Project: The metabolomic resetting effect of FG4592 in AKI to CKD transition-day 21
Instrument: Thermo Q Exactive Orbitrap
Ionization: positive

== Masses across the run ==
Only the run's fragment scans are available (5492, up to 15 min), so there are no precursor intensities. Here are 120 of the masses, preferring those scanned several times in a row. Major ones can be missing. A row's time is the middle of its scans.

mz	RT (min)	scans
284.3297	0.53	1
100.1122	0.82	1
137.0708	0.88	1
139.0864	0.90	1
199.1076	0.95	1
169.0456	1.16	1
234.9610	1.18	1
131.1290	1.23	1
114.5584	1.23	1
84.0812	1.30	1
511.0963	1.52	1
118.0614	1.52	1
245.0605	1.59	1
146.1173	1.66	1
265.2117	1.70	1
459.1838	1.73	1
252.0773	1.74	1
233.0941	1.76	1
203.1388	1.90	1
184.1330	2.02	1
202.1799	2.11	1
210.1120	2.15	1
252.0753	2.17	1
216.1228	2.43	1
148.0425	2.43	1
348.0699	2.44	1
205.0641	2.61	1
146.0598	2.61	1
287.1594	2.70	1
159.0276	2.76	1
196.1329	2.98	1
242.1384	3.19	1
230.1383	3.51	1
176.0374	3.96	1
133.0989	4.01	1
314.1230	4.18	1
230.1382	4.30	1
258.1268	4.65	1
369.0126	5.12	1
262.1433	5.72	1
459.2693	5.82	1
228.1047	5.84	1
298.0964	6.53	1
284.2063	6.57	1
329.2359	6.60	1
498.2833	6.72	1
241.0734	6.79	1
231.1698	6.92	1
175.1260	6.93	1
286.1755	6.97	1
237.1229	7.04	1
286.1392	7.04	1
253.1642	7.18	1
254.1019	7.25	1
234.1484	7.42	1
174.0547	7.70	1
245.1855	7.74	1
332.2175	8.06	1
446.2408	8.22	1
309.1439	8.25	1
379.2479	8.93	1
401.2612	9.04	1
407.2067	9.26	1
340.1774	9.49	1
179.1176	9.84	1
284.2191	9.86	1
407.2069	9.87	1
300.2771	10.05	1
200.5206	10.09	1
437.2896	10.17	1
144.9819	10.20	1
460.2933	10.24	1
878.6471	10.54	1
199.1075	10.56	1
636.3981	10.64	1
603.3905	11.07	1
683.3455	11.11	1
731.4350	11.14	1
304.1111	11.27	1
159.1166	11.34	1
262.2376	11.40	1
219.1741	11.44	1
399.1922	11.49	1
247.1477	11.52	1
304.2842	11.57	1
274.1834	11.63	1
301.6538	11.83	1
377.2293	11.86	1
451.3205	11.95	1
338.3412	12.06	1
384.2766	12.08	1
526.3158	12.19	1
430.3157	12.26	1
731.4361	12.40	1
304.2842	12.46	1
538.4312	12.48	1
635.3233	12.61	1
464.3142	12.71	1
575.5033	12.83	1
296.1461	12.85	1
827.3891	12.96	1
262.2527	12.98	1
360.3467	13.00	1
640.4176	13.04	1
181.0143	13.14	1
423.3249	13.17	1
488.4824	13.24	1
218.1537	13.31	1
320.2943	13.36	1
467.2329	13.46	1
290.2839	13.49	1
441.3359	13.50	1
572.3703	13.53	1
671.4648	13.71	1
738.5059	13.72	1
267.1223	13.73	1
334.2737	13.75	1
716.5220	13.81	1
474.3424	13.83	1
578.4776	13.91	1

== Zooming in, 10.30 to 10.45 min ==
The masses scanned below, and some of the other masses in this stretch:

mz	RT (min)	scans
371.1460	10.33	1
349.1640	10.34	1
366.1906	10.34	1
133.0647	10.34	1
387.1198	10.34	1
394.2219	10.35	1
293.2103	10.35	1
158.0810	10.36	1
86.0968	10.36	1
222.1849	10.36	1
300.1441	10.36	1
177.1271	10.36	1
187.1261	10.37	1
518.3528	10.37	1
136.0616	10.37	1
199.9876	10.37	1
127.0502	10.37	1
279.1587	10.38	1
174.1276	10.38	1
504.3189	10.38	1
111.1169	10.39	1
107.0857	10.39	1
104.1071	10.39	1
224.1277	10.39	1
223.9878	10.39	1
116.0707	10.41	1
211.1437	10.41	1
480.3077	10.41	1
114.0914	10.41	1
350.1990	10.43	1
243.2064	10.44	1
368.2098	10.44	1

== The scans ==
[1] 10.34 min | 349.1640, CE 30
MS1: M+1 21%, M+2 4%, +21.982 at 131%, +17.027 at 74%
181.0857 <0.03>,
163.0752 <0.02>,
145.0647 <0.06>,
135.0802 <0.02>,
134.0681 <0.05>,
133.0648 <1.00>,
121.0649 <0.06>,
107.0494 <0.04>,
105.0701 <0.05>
[M+H]+ of C19H24O6; probably Bisphenol F Bis(2,3-dihydroxypropyl) Ether, OCC(O)COc1ccc(Cc2ccc(OCC(O)CO)cc2)cc1 or a near isomer. Confidence 0.78.
Ranked candidates for C19H24O6 [M+H]+:
Bisphenol F Bis(2,3-dihydroxypropyl) Ether, OCC(O)COc1ccc(Cc2ccc(OCC(O)CO)cc2)cc1 (47%)
OC(COCOCC(O)COc1ccccc1)COc1ccccc1 (18%)
OCC(O)COc1ccccc1Cc1ccccc1OCC(O)CO (3%)
none of these (32%)

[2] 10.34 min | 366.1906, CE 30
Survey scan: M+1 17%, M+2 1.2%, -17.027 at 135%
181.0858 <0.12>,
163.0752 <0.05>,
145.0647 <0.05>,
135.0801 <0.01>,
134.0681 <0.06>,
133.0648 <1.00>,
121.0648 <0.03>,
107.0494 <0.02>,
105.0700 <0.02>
Appears at about the same time as scan 1, and together they fit one molecule, C19H24O6, as [M+H]+ there and [M+NH4]+ here. The ion is then C19H28NO6+.

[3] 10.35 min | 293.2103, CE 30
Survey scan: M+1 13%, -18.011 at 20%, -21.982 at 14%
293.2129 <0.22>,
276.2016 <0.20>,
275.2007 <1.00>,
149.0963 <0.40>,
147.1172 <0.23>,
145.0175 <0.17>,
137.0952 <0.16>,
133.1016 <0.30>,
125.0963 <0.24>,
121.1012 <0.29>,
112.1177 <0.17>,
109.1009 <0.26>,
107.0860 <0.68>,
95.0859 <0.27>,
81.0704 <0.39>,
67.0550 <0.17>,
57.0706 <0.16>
Composition C18H29O3+; not identified further. Confidence 0.99.

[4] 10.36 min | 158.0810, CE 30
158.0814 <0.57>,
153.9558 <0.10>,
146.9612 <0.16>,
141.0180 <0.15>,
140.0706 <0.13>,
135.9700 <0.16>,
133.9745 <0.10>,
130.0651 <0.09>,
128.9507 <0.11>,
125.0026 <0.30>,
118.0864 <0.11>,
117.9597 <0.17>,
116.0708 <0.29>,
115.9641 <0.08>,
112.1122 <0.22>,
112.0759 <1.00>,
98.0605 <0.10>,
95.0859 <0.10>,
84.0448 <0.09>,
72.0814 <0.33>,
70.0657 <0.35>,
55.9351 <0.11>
Composition C7H12NO3+; not identified further. Confidence 1.00.
Ranked candidates for C7H11NO3 [M+H]+:
N-acetylproline, CC(=O)N1CCCC1C(=O)O (12%)
none of these (88%)

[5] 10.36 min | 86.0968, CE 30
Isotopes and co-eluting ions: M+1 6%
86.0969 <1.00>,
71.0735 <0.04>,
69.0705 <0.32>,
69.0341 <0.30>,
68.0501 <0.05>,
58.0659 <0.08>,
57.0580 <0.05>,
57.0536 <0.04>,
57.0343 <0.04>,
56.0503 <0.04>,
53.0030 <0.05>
Losses from the precursor: NH3 to 69.0705, C2H4 to 58.0659. C5H12N+; most likely C5H11N as [M+H]+. No structure assigned.

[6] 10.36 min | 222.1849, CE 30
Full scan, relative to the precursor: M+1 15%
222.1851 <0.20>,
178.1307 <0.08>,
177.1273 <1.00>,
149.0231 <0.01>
Composition C14H24NO+; not identified further. Confidence 1.00.

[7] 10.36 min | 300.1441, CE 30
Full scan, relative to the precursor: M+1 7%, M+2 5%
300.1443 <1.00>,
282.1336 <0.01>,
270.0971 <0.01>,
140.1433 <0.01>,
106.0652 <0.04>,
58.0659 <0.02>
Losses from the precursor: H2O to 282.1336. By mass alone: 140.1433 C9H18N+, 106.0652 C7H8N+. No confident formula. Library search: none.

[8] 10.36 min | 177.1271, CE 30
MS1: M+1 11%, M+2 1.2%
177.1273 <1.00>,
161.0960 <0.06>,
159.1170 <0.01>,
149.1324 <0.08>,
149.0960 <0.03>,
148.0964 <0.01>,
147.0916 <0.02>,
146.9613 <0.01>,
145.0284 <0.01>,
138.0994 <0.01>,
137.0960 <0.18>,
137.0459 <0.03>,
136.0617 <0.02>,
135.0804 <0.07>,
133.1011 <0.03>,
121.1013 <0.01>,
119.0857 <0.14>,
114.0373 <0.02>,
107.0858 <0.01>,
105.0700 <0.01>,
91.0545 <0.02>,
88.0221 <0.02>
Composition C12H17O+; not identified further. Confidence 0.98.

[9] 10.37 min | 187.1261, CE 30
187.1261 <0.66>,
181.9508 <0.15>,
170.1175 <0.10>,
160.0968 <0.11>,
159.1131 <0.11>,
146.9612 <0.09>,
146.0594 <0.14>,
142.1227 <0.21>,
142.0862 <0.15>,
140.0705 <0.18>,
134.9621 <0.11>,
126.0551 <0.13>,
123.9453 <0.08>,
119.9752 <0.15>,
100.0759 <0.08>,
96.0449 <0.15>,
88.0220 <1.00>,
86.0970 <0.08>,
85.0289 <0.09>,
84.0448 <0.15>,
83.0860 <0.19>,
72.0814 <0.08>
Tentative composition C9H19N2S+. This spectrum alone may not be enough to confirm it. The spectrum may be mixed.

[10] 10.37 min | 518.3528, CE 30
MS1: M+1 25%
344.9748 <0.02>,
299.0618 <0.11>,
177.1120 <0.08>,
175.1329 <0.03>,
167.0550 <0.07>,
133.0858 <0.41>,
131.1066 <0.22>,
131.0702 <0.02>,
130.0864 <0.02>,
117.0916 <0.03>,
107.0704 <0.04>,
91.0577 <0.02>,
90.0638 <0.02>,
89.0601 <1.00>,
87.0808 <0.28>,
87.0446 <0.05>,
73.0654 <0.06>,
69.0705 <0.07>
C23H52NO11+; most likely C23H48O11 as [M+NH4]+. No structure assigned. Confidence 0.98. Class: Organooxygen compounds.
Ranked candidates for C23H48O11 [M+NH4]+:
CCCOCCOCCOCCOCCOCCOCCOCCOCCOCCOCCO (22%)
CC(C)OCCOCCOCCOCCOCCOCCOCCOCCOCCOCCO (18%)
none of these (60%)

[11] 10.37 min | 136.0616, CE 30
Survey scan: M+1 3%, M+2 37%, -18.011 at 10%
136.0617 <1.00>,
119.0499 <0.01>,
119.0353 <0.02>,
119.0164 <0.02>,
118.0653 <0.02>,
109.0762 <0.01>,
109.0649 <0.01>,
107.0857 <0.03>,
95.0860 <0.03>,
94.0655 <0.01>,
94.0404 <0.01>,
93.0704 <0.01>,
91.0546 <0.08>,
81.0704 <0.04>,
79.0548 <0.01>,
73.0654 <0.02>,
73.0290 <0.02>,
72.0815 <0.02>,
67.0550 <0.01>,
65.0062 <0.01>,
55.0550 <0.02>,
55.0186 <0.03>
Losses from the precursor: NH3 to 119.0353. Fragments: 119.0353 C5H3N4+, 94.0404 C4H4N3+. Tentative composition C5H6N5+.

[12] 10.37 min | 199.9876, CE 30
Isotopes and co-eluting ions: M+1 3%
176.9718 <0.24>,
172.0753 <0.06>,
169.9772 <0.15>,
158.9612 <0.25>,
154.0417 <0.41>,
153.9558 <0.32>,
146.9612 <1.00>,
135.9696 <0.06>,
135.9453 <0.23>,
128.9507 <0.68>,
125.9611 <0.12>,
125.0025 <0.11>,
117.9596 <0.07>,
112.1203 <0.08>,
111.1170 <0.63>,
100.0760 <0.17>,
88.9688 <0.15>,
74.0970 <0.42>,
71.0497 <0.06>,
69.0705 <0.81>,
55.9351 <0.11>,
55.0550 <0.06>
Probably not a sample metabolite as such: iron adduct ion, FeC5H8N2O3+. Confidence 0.96.

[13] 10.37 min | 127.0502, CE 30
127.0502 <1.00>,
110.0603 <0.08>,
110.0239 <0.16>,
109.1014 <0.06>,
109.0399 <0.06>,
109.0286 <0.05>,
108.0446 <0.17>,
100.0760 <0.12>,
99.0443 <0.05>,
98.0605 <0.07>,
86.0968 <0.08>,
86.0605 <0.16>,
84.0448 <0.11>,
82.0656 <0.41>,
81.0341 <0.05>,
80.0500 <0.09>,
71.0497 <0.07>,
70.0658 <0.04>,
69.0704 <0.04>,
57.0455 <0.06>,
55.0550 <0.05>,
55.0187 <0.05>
Losses from the precursor: NH3 to 110.0239. C5H7N2O2+; most likely C5H6N2O2 as [M+H]+. No structure assigned. The spectrum may be mixed.

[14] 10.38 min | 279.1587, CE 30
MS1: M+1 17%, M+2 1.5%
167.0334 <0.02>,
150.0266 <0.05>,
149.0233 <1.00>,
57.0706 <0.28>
Assigned product ions: 149.0233 C8H5O3+, 57.0706 C4H9+. [M+H]+ of C16H22O4; a weak lead is Dibutyl phthalate, CCCCOC(=O)c1ccccc1C(=O)OCCCC or something close to it. Confidence 0.55. Class: Benzene and substituted derivatives.

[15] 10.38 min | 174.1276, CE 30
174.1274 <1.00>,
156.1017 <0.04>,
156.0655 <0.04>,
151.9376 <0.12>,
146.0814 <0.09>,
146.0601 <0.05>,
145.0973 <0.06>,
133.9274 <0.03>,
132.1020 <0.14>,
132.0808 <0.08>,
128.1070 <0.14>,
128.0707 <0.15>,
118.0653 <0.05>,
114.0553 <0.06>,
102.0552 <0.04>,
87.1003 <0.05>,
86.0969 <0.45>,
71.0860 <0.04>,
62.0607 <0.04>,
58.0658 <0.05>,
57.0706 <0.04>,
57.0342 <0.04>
Peaks explained: 132.0808 C9H10N+, 86.0969 C5H12N+. Tentative composition C12H16N+. The spectrum may be mixed.

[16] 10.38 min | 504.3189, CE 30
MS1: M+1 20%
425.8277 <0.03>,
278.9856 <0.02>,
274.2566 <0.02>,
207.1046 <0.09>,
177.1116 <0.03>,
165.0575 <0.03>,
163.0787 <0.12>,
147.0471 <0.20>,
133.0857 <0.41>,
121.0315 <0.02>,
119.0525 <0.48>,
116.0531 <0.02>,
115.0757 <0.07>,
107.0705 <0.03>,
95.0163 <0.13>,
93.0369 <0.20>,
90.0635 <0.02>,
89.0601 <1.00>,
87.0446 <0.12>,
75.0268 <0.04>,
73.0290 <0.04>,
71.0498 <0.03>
By mass alone: 115.0757 C6H11O2+, 89.0601 C4H9O2+, 87.0446 C4H7O2+. Possible markers: 89.0601 (polyethylene glycol unit). No confident formula. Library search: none.

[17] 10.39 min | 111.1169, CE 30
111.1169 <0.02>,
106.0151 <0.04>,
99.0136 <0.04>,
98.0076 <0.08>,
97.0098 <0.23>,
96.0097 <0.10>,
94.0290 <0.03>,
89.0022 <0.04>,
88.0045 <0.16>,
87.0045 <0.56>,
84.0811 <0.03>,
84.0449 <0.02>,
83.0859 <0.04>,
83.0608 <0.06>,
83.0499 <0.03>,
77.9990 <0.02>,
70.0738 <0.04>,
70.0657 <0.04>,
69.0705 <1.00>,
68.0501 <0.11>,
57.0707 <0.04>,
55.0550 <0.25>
Losses from the precursor: C3H6 to 69.0705. Tentative composition C8H15+. Confidence 0.83. The spectrum may be mixed.

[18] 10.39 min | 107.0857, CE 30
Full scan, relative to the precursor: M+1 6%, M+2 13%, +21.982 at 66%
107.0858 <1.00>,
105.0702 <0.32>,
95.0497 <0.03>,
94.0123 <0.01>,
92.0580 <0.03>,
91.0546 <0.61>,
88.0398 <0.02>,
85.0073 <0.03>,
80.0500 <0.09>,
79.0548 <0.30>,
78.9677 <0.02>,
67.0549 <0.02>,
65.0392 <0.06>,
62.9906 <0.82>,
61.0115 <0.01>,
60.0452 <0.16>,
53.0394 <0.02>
Losses from the precursor: C2H4 to 79.0548. Assigned ions: 91.0546 C7H7+, 79.0548 C6H7+. Composition C8H11+; not identified further.

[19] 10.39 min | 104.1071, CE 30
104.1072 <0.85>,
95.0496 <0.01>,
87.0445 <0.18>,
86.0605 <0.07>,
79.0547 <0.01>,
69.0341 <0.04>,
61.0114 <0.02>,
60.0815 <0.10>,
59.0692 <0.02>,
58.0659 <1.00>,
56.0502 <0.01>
Composition C5H14NO+; not identified further. Confidence 1.00. Class: Organonitrogen compounds.

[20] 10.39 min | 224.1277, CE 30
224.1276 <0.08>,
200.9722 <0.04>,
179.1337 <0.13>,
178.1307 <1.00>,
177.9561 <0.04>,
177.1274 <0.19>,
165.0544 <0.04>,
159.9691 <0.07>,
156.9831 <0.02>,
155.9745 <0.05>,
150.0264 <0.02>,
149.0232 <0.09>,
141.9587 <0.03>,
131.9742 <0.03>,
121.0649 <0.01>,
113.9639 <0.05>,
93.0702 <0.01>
Tentative composition C12H18NO3+. This spectrum alone may not be enough to confirm it. Some main peaks are unassigned, so the spectrum may be mixed. The spectrum may be mixed.

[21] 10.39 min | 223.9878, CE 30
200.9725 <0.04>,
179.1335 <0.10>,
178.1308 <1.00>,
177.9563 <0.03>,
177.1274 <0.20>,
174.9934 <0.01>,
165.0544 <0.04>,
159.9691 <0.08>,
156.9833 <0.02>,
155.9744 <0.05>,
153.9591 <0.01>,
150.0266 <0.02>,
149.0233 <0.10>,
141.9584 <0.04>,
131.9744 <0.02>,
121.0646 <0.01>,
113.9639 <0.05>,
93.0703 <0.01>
Probably not a sample metabolite as such: iron adduct ion, FeC7H8N2O3+. This scan alone may not settle the call. Confidence 0.91. The spectrum may be mixed.

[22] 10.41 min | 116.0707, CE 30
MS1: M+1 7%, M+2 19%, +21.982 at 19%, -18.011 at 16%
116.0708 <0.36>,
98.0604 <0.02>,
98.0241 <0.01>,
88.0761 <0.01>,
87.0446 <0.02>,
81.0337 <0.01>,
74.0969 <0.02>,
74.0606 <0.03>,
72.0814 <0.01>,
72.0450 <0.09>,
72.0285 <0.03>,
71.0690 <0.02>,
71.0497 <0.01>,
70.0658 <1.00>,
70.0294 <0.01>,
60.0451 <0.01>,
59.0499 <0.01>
Fragment formulas: 72.0450 C3H6NO+, 70.0658 C4H8N+. Composition C5H10NO2+; not identified further. Confidence 1.00. Class: Carboxylic acids and derivatives. May be an in-source fragment.

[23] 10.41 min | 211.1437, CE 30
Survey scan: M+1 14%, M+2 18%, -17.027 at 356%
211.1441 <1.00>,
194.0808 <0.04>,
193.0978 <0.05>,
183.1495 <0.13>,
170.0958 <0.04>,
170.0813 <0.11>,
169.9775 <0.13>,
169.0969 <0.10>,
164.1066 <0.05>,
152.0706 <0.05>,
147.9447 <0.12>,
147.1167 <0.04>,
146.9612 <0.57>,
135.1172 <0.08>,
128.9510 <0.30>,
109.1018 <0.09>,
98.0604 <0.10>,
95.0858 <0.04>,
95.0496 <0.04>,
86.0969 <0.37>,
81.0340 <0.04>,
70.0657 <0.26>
Losses from the precursor: CO to 183.1495, C3H6 to 169.0969. Tentative composition C11H19N2O2+.

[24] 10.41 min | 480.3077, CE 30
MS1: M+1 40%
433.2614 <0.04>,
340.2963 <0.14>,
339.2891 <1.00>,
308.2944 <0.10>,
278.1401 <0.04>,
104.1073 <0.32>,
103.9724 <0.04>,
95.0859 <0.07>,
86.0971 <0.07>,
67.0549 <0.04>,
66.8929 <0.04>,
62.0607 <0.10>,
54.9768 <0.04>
Lipid: LPE 18:1 (C23H46NO7P, [M+H]+).

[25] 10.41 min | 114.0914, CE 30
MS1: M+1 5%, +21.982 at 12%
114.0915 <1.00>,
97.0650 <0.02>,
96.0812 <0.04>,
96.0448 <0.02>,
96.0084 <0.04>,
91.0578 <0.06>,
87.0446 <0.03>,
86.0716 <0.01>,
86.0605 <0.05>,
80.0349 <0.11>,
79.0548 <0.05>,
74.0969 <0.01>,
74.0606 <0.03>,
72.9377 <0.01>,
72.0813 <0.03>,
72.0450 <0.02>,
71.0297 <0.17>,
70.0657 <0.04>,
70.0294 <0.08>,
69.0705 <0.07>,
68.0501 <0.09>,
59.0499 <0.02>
Losses from the precursor: C2H4 to 86.0605, H2O + NH3 to 79.0548, CH3NO to 69.0705, C2H6O to 68.0501. Peaks explained: 70.0294 C3H4NO+, 68.0501 C4H6N+. C6H12NO+; most likely C6H11NO as [M+H]+. No structure assigned. Confidence 0.75.
Ranked candidates for C6H11NO [M+H]+:
Caprolactam, OC1=NCCCCC1 (15%)
2-hydroxyhexanenitrile, CCCCC(O)C#N (6%)
none of these (79%)

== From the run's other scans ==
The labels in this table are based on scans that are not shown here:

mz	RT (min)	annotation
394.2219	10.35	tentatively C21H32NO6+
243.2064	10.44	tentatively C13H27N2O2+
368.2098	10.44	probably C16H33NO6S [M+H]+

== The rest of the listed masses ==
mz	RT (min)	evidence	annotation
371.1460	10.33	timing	probably [M+Na]+ of the molecule that gives 349.1640 (likely Bisphenol F Bis(2,3-dihydroxypropyl) Ether or an isomer)
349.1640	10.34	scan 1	likely Bisphenol F Bis(2,3-dihydroxypropyl) Ether or an isomer, C19H24O6 [M+H]+
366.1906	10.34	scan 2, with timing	probably [M+NH4]+ of the molecule that gives 349.1640 (likely Bisphenol F Bis(2,3-dihydroxypropyl) Ether or an isomer)
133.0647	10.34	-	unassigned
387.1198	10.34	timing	probably [M+K]+ of the molecule that gives 349.1640 (likely Bisphenol F Bis(2,3-dihydroxypropyl) Ether or an isomer)
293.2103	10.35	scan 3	C18H29O3+
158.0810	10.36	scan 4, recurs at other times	C7H12NO3+ (perhaps background, or a peak's tail)
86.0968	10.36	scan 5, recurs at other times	probably C5H11N [M+H]+ (perhaps background, or a peak's tail)
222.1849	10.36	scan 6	C14H24NO+
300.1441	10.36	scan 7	unassigned
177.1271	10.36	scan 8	C12H17O+
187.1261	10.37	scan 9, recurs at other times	tentatively C9H19N2S+ (the spectrum may be mixed) (perhaps background, or a peak's tail)
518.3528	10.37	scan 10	probably C23H48O11 [M+NH4]+
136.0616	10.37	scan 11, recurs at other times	tentatively C5H6N5+ (perhaps background, or a peak's tail)
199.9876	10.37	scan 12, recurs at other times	probably an iron adduct ion (perhaps background, or a peak's tail)
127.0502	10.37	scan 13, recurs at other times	probably C5H6N2O2 [M+H]+ (the spectrum may be mixed) (perhaps background, or a peak's tail)
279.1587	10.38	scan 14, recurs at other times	tentatively Dibutyl phthalate or an isomer, C16H22O4 [M+H]+, usually a lab contaminant (perhaps background, or a peak's tail)
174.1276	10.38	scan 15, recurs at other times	tentatively C12H16N+ (the spectrum may be mixed) (perhaps background, or a peak's tail)
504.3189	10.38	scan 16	unassigned
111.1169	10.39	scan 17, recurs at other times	tentatively C8H15+ (the spectrum may be mixed) (perhaps background, or a peak's tail)
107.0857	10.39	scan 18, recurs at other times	probably C8H11+ (perhaps background, or a peak's tail)
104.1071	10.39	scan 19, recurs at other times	C5H14NO+ (perhaps background, or a peak's tail)
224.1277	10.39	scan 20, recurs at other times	tentatively C12H18NO3+ (the spectrum may be mixed) (perhaps background, or a peak's tail)
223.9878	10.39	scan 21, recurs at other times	probably an iron adduct ion (perhaps background, or a peak's tail)
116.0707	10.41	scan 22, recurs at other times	C5H10NO2+ (perhaps background, or a peak's tail)
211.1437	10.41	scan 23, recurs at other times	tentatively C11H19N2O2+ (perhaps background, or a peak's tail)
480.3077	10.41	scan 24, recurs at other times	LPE 18:1, C23H46NO7P [M+H]+ (perhaps background, or a peak's tail)
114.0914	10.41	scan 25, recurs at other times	probably C6H11NO [M+H]+ (perhaps background, or a peak's tail)
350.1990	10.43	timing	probably [M+H-H2O]+ of the molecule that gives 368.2098 (C16H33NO6S)

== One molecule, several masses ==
- At 10.34 min, 4 masses probably come from one molecule, likely Bisphenol F Bis(2,3-dihydroxypropyl) Ether or an isomer (C19H24O6): 349.1640 [M+H]+, 371.1460 [M+Na]+, 366.1906 [M+NH4]+ and 387.1198 [M+K]+.
- At 10.44 min, 2 masses probably come from one molecule, C16H33NO6S: 368.2098 [M+H]+ and 350.1990 [M+H-H2O]+.